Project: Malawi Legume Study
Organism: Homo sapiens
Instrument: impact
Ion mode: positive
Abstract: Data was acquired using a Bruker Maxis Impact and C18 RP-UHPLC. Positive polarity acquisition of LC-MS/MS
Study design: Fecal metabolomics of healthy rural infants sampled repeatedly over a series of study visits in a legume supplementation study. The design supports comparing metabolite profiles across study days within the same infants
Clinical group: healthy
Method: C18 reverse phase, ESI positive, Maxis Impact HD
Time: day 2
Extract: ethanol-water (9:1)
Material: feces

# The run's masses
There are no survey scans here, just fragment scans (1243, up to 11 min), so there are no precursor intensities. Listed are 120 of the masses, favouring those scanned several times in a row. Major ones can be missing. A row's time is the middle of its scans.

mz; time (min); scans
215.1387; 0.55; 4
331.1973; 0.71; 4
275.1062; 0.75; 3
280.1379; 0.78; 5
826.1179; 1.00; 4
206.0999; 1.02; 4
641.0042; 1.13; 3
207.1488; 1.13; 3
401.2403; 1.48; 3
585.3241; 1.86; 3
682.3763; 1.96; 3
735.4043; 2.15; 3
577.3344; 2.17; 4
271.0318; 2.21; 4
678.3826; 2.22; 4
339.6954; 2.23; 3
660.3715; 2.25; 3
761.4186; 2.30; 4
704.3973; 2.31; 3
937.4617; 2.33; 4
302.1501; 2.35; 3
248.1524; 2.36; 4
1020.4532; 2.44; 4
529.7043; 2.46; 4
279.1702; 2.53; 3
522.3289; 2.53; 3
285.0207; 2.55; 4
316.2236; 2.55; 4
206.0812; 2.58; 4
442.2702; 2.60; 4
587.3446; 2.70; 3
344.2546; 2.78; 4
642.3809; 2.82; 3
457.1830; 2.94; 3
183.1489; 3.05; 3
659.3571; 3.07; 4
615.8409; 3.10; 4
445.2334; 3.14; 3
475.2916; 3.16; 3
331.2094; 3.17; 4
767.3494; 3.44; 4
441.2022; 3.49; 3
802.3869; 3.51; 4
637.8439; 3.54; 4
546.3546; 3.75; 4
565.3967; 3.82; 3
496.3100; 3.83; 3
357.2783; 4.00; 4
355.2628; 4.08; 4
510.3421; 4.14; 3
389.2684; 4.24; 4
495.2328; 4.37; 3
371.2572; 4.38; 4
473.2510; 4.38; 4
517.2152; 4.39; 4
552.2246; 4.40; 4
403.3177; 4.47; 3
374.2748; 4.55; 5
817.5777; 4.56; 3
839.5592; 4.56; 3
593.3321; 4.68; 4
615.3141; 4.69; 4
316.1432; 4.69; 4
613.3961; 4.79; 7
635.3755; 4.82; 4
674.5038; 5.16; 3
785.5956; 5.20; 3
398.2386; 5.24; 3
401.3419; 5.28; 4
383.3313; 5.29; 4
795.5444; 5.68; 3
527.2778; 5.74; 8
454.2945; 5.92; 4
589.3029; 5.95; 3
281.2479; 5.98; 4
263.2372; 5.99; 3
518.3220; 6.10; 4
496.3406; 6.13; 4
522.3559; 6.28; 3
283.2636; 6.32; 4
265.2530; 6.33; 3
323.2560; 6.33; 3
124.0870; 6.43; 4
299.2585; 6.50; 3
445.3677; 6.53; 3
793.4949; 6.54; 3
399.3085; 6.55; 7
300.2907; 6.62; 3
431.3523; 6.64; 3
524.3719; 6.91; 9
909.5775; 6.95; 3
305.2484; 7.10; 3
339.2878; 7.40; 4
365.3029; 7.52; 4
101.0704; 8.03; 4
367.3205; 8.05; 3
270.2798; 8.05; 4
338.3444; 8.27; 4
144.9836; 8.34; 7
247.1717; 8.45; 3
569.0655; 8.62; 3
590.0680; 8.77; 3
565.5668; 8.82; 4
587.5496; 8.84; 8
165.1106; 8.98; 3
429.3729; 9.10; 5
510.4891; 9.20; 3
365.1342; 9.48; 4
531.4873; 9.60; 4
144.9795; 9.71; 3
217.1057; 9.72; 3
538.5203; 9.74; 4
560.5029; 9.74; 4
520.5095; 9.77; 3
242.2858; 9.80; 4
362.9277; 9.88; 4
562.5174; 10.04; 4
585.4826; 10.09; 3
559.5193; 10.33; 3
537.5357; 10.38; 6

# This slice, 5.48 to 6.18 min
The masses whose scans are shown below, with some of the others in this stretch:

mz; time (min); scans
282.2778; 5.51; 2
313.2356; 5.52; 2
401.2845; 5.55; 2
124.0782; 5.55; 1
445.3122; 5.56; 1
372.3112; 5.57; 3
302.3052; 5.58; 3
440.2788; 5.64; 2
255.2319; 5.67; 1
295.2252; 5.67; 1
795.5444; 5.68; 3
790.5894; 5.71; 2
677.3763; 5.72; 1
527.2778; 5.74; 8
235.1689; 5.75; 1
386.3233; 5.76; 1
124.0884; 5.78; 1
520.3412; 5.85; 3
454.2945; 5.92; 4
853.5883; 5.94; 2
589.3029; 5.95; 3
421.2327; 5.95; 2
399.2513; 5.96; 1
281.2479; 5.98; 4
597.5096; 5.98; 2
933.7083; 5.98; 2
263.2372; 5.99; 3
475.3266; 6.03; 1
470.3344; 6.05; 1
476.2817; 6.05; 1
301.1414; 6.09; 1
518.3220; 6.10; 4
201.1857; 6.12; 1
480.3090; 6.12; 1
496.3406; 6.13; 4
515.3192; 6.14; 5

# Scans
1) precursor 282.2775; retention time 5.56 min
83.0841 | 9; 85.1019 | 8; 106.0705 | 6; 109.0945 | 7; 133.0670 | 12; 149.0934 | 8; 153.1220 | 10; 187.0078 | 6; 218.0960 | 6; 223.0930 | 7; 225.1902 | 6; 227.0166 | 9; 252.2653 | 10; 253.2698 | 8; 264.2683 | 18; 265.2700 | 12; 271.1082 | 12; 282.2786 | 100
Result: Ion formula probably C18H36NO+. This scan alone may not settle the call.

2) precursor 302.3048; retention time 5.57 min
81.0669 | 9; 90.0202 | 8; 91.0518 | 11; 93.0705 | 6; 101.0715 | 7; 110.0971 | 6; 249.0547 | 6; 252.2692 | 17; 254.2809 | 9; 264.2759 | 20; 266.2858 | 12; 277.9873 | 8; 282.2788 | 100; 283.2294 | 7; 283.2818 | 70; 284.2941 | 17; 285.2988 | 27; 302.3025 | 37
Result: The ion is C18H40NO2+. This scan alone may not settle the call.

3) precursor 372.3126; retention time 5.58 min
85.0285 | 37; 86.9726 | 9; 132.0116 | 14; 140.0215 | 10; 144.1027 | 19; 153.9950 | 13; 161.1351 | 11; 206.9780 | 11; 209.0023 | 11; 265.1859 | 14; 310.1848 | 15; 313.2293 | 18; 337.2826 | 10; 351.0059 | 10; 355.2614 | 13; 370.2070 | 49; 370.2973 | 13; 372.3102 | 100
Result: The ion is C21H42NO4+. This scan alone may not settle the call.

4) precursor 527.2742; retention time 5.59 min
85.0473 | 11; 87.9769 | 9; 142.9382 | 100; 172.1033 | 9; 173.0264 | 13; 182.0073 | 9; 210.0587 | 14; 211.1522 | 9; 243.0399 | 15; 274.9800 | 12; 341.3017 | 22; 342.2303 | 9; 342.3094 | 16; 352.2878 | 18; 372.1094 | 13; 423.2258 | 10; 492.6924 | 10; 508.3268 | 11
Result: Formula: undetermined. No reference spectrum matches.

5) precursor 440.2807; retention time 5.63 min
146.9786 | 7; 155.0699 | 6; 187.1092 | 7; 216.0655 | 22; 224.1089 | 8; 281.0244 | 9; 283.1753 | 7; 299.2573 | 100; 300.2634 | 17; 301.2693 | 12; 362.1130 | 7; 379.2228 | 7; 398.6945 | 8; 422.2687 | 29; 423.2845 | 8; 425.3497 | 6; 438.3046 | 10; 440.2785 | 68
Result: Ion formula probably C27H38NO4+. This scan alone may not settle the call.

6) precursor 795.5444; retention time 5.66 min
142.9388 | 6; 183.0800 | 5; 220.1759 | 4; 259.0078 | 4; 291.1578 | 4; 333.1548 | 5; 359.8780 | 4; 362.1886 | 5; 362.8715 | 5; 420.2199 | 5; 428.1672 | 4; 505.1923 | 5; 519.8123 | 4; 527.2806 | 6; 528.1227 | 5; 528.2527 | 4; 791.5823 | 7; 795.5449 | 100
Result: Ion formula probably C39H80NaO14+. This ion alone may not settle the call.

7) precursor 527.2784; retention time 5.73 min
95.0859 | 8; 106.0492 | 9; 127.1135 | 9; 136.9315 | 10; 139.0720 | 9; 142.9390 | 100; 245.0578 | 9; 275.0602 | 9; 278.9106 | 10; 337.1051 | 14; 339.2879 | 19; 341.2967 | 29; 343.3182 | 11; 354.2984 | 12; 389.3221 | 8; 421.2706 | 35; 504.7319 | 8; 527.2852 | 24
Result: Low-mass fragments fit 106.0492 C3H8NO3+, 95.0859 C7H11+. Formula: undetermined. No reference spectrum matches.

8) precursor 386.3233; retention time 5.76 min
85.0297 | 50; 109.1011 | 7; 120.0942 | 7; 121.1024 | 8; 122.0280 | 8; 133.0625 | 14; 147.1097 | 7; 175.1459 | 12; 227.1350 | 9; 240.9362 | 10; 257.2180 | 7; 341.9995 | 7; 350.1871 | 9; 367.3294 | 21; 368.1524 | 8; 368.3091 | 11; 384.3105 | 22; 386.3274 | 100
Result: Low-mass fragments fit 109.1011 C8H13+. Formula: undetermined. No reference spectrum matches.

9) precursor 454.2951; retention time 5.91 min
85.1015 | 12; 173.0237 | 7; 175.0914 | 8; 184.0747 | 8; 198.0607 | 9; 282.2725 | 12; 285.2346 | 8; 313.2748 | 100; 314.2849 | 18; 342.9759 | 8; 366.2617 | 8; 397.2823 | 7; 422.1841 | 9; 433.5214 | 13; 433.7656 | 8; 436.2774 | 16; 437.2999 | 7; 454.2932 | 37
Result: The ion is C21H45NO7P+. Confidence 0.97. Likely class: Glycerophospholipids. This scan alone may not settle the call.
Annotated peaks: 85.1015 C6H13+ | 184.0747 C12H10NO+ | 313.2748 C19H37O3+ | 366.2617 C21H36NO4+ | 454.2932 C21H45NO7P+ precursor

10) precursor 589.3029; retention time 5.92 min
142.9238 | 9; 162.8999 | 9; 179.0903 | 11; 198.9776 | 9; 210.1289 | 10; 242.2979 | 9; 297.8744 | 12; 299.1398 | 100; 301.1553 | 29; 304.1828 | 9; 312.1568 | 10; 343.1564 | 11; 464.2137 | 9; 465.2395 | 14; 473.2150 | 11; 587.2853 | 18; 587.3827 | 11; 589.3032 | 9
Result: Likely formula C33H40N4O6 ([M+H]+, ion C33H41N4O6+). This scan alone may not settle the call. Confidence 0.84.
Annotated peaks: 179.0903 C7H15O5+ | 299.1398 C17H19N2O3+ | 301.1553 C17H21N2O3+ | 473.2150 C27H29N4O4+ | 589.3032 C33H41N4O6+ precursor
Structure candidates for C33H40N4O6 [M+H]+, most likely first: C=CC1=C(C)C(CC2=NC(=Cc3[nH]c(CC4NC(=O)C(C)=C4CC)c(C)c3CCC(=O)O)C(CCC(=O)O)=C2C)NC1=O: 0.33 | other: 0.67

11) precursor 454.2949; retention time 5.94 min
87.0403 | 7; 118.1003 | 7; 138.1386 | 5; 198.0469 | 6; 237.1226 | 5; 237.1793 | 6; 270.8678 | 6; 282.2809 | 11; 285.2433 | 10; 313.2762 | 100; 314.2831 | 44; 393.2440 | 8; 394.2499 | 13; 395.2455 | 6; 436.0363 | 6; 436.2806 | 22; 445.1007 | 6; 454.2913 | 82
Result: Ion formula probably C21H45NO7P+.

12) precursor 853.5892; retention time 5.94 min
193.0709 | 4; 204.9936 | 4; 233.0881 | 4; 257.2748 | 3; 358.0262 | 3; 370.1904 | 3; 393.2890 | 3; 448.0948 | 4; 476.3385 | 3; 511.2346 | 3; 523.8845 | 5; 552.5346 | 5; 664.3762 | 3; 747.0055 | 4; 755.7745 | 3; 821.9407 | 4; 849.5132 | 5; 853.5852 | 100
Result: Ion formula probably C42H86NaO15+. This ion alone may not settle the call.

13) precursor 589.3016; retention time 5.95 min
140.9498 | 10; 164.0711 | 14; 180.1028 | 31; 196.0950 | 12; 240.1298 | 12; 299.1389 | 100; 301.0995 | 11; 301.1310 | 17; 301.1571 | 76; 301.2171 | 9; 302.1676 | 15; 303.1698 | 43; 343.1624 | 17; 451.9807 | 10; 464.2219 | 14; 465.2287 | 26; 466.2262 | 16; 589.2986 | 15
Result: Ion formula probably C33H41N4O6+. This scan alone may not settle the call. Confidence 0.76.
Annotated peaks: 164.0711 C9H10NO2+ | 196.0950 C8H12N4O2+• | 299.1389 C17H19N2O3+ | 301.0995 C24H13+ | 301.1310 C20H17N2O+ | 301.1571 C22H21O+ | 301.2171 C20H29O2+ | 302.1676 C22H22O+• | 303.1698 C17H23N2O3+ | 464.2219 C31H30NO3+ | 466.2262 C30H30N2O3+• | 589.2986 C33H41N4O6+ precursor
Structure candidates for C33H40N4O6 [M+H]+, most likely first: C=CC1=C(C)C(CC2=NC(=Cc3[nH]c(CC4NC(=O)C(C)=C4CC)c(C)c3CCC(=O)O)C(CCC(=O)O)=C2C)NC1=O: 0.23 | other: 0.77

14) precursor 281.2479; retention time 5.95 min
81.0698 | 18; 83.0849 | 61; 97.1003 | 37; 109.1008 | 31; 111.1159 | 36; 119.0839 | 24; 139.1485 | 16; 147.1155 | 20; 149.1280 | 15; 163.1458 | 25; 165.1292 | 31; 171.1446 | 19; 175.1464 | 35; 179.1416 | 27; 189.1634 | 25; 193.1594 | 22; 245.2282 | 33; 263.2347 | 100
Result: Likely formula C18H32O2 ([M+H]+, ion C18H33O2+). Confidence 0.81.
Annotated peaks: 81.0698 C6H9+ | 83.0849 C6H11+ | 97.1003 C7H13+ | 109.1008 C8H13+ | 111.1159 C8H15+ | 139.1485 C10H19+ | 147.1155 C11H15+ | 179.1416 C12H19O+ | 193.1594 C13H21O+ (C5H12O lost) | 263.2347 C18H31O+ (H2O lost)

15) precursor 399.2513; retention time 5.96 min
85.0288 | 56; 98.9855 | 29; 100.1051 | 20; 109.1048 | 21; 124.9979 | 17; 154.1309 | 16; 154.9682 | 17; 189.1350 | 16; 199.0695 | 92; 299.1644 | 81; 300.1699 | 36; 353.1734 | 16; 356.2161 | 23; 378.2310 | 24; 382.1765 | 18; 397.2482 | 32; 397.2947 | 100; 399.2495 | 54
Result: Ion formula probably C18H40O7P+.

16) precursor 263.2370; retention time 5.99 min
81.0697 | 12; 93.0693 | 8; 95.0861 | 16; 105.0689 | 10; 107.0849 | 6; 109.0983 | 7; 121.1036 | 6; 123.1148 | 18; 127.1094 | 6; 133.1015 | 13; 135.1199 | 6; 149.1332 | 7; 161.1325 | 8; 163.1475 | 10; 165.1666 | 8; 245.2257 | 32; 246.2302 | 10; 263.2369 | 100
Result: Comes out with scan 14, and together they fit one molecule, C18H32O2, as [M+H]+ there and [M+H-H2O]+ here. That would make the ion C18H31O+.
Annotated peaks: 81.0697 C6H9+ | 93.0693 C7H9+ | 95.0861 C7H11+ | 105.0689 C8H9+ | 107.0849 C8H11+ | 133.1015 C10H13+ | 161.1325 C12H17+ | 163.1475 C12H19+ | 245.2257 C18H29+ (H2O lost) | 263.2369 C18H31O+ precursor

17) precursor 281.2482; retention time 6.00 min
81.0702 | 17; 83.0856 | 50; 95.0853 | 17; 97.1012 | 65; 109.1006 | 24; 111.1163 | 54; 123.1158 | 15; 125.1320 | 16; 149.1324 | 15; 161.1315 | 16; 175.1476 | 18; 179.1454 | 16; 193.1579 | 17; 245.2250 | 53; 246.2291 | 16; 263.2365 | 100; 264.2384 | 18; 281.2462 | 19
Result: Likely formula C18H32O2 ([M+H]+, ion C18H33O2+). Confidence 0.84. Likely class: Fatty Acyls.
Annotated peaks: 81.0702 C6H9+ | 83.0856 C6H11+ | 95.0853 C7H11+ | 97.1012 C7H13+ | 109.1006 C8H13+ | 111.1163 C8H15+ | 123.1158 C9H15+ | 125.1320 C9H17+ | 149.1324 C11H17+ | 193.1579 C13H21O+ (C5H12O lost) | 245.2250 C18H29+ (2 H2O lost) | 263.2365 C18H31O+ (H2O lost) | 281.2462 C18H33O2+ precursor

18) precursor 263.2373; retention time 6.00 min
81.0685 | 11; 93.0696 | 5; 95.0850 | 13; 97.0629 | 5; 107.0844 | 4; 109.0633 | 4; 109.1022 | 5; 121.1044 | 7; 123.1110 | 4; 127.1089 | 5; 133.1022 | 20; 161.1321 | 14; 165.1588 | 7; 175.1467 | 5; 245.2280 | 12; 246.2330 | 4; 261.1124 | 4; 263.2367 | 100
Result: Appears at about the same time as scan 14, and the two masses fit one molecule, C18H32O2, as [M+H]+ there and [M+H-H2O]+ here. That would make the ion C18H31O+.

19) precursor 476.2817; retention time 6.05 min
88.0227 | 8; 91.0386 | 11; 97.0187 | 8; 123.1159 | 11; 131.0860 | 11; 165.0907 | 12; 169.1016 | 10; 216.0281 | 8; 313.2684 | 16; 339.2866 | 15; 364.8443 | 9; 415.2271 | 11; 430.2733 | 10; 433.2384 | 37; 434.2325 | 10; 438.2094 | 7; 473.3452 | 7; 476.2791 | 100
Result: Precursor loses C3H6 to 434.2325, CH2O2 to 430.2733. Low-mass fragments fit 169.1016 C13H13+, 131.0860 C10H11+, 123.1159 C9H15+, 91.0386 C3H7O3+. Formula: undetermined. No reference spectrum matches.

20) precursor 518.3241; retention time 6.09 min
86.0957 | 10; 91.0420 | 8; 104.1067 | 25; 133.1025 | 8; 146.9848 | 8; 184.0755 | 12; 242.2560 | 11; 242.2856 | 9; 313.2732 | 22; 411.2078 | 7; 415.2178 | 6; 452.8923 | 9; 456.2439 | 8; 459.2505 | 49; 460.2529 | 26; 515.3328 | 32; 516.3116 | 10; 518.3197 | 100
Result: The ion is C24H50NNaO7P+. This scan alone may not settle the call.

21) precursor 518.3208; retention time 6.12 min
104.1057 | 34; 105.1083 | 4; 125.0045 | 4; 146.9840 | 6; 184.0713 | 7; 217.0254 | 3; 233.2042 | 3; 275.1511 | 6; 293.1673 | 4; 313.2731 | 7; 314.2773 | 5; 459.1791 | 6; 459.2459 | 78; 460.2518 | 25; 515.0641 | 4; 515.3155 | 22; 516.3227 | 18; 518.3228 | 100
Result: The ion is C24H50NNaO7P+. This scan alone may not settle the call.

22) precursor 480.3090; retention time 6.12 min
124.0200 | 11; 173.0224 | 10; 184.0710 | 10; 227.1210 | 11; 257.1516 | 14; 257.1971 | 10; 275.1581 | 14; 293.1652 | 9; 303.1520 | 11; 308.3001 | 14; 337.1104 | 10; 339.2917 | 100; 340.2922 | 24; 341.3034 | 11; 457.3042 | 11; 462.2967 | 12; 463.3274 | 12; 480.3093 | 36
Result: The ion is C23H47NO7P+.

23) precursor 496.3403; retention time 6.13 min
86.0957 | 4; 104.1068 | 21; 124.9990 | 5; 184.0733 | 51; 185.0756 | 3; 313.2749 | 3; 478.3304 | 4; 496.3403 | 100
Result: [M+H]+ of LPC 16:0, C24H50NO7P (rule-based lipid annotation).
Annotated peaks: 86.0957 C5H12N+ | 104.1068 C5H14NO+ | 124.9990 C2H6O4P+ | 184.0733 C5H15NO4P+ | 478.3304 C24H49NO6P+ (H2O lost) | 496.3403 C24H51NO7P+ precursor

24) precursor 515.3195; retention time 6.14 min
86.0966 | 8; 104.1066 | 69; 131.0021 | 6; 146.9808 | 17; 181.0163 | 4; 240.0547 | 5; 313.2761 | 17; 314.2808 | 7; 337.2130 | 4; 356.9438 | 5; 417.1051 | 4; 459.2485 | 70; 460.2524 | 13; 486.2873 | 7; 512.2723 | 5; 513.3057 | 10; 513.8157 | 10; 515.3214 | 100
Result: Low-mass fragments fit 104.1066 C5H14NO+, 86.0966 C5H12N+. Commonly read as 104.1066 (choline), though other structures fit. Formula: undetermined. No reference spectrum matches.

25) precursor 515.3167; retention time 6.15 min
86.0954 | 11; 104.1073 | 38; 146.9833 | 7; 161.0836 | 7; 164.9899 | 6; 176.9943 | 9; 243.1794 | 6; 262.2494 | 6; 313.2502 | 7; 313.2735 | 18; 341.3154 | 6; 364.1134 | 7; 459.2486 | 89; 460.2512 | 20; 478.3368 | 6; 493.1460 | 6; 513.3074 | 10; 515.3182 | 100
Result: Low-mass fragments fit 104.1073 C5H14NO+, 86.0954 C5H12N+. Commonly read as 104.1073 (choline), though other structures fit. Formula: undetermined. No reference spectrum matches.

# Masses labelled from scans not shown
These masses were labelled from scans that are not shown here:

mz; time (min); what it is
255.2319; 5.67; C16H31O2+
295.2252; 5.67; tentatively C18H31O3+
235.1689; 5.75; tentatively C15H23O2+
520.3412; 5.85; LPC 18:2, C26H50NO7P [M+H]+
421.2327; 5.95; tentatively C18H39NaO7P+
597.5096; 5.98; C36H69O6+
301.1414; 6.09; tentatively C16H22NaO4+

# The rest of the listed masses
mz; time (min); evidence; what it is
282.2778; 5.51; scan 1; tentatively C18H36NO+
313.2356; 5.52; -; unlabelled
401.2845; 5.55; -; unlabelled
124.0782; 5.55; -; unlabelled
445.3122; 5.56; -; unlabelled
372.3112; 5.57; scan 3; probably C21H42NO4+
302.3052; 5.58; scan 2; probably C18H40NO2+
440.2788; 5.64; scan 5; tentatively C27H38NO4+
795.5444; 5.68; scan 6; tentatively C39H80NaO14+
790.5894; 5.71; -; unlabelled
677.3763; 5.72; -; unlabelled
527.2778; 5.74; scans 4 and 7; unlabelled
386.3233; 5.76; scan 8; unlabelled
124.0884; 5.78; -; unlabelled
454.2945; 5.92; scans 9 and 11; probably C21H45NO7P+
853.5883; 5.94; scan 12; tentatively C42H86NaO15+
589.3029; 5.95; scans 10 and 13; probably C33H40N4O6 [M+H]+
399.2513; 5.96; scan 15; tentatively C18H40O7P+
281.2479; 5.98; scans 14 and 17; probably C18H32O2 [M+H]+
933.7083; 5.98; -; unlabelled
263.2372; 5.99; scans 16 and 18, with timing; probably [M+H-H2O]+ of the molecule that gives 281.2479 (C18H32O2)
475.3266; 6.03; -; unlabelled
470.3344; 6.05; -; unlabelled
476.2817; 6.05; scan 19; unlabelled
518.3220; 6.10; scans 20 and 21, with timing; probably [M+Na]+ of the molecule that gives 496.3406 (LPC 16:0)
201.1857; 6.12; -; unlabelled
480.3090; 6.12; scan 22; probably C23H47NO7P+
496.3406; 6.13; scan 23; LPC 16:0, C24H50NO7P [M+H]+
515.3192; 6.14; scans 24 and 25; unlabelled

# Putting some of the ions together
- At 5.98 min, 2 masses probably come from one molecule, C18H32O2: 281.2479 [M+H]+ and 263.2372 [M+H-H2O]+.
- At 6.13 min, 2 masses probably come from one molecule, LPC 16:0 (C24H50NO7P): 496.3406 [M+H]+ and 518.3220 [M+Na]+.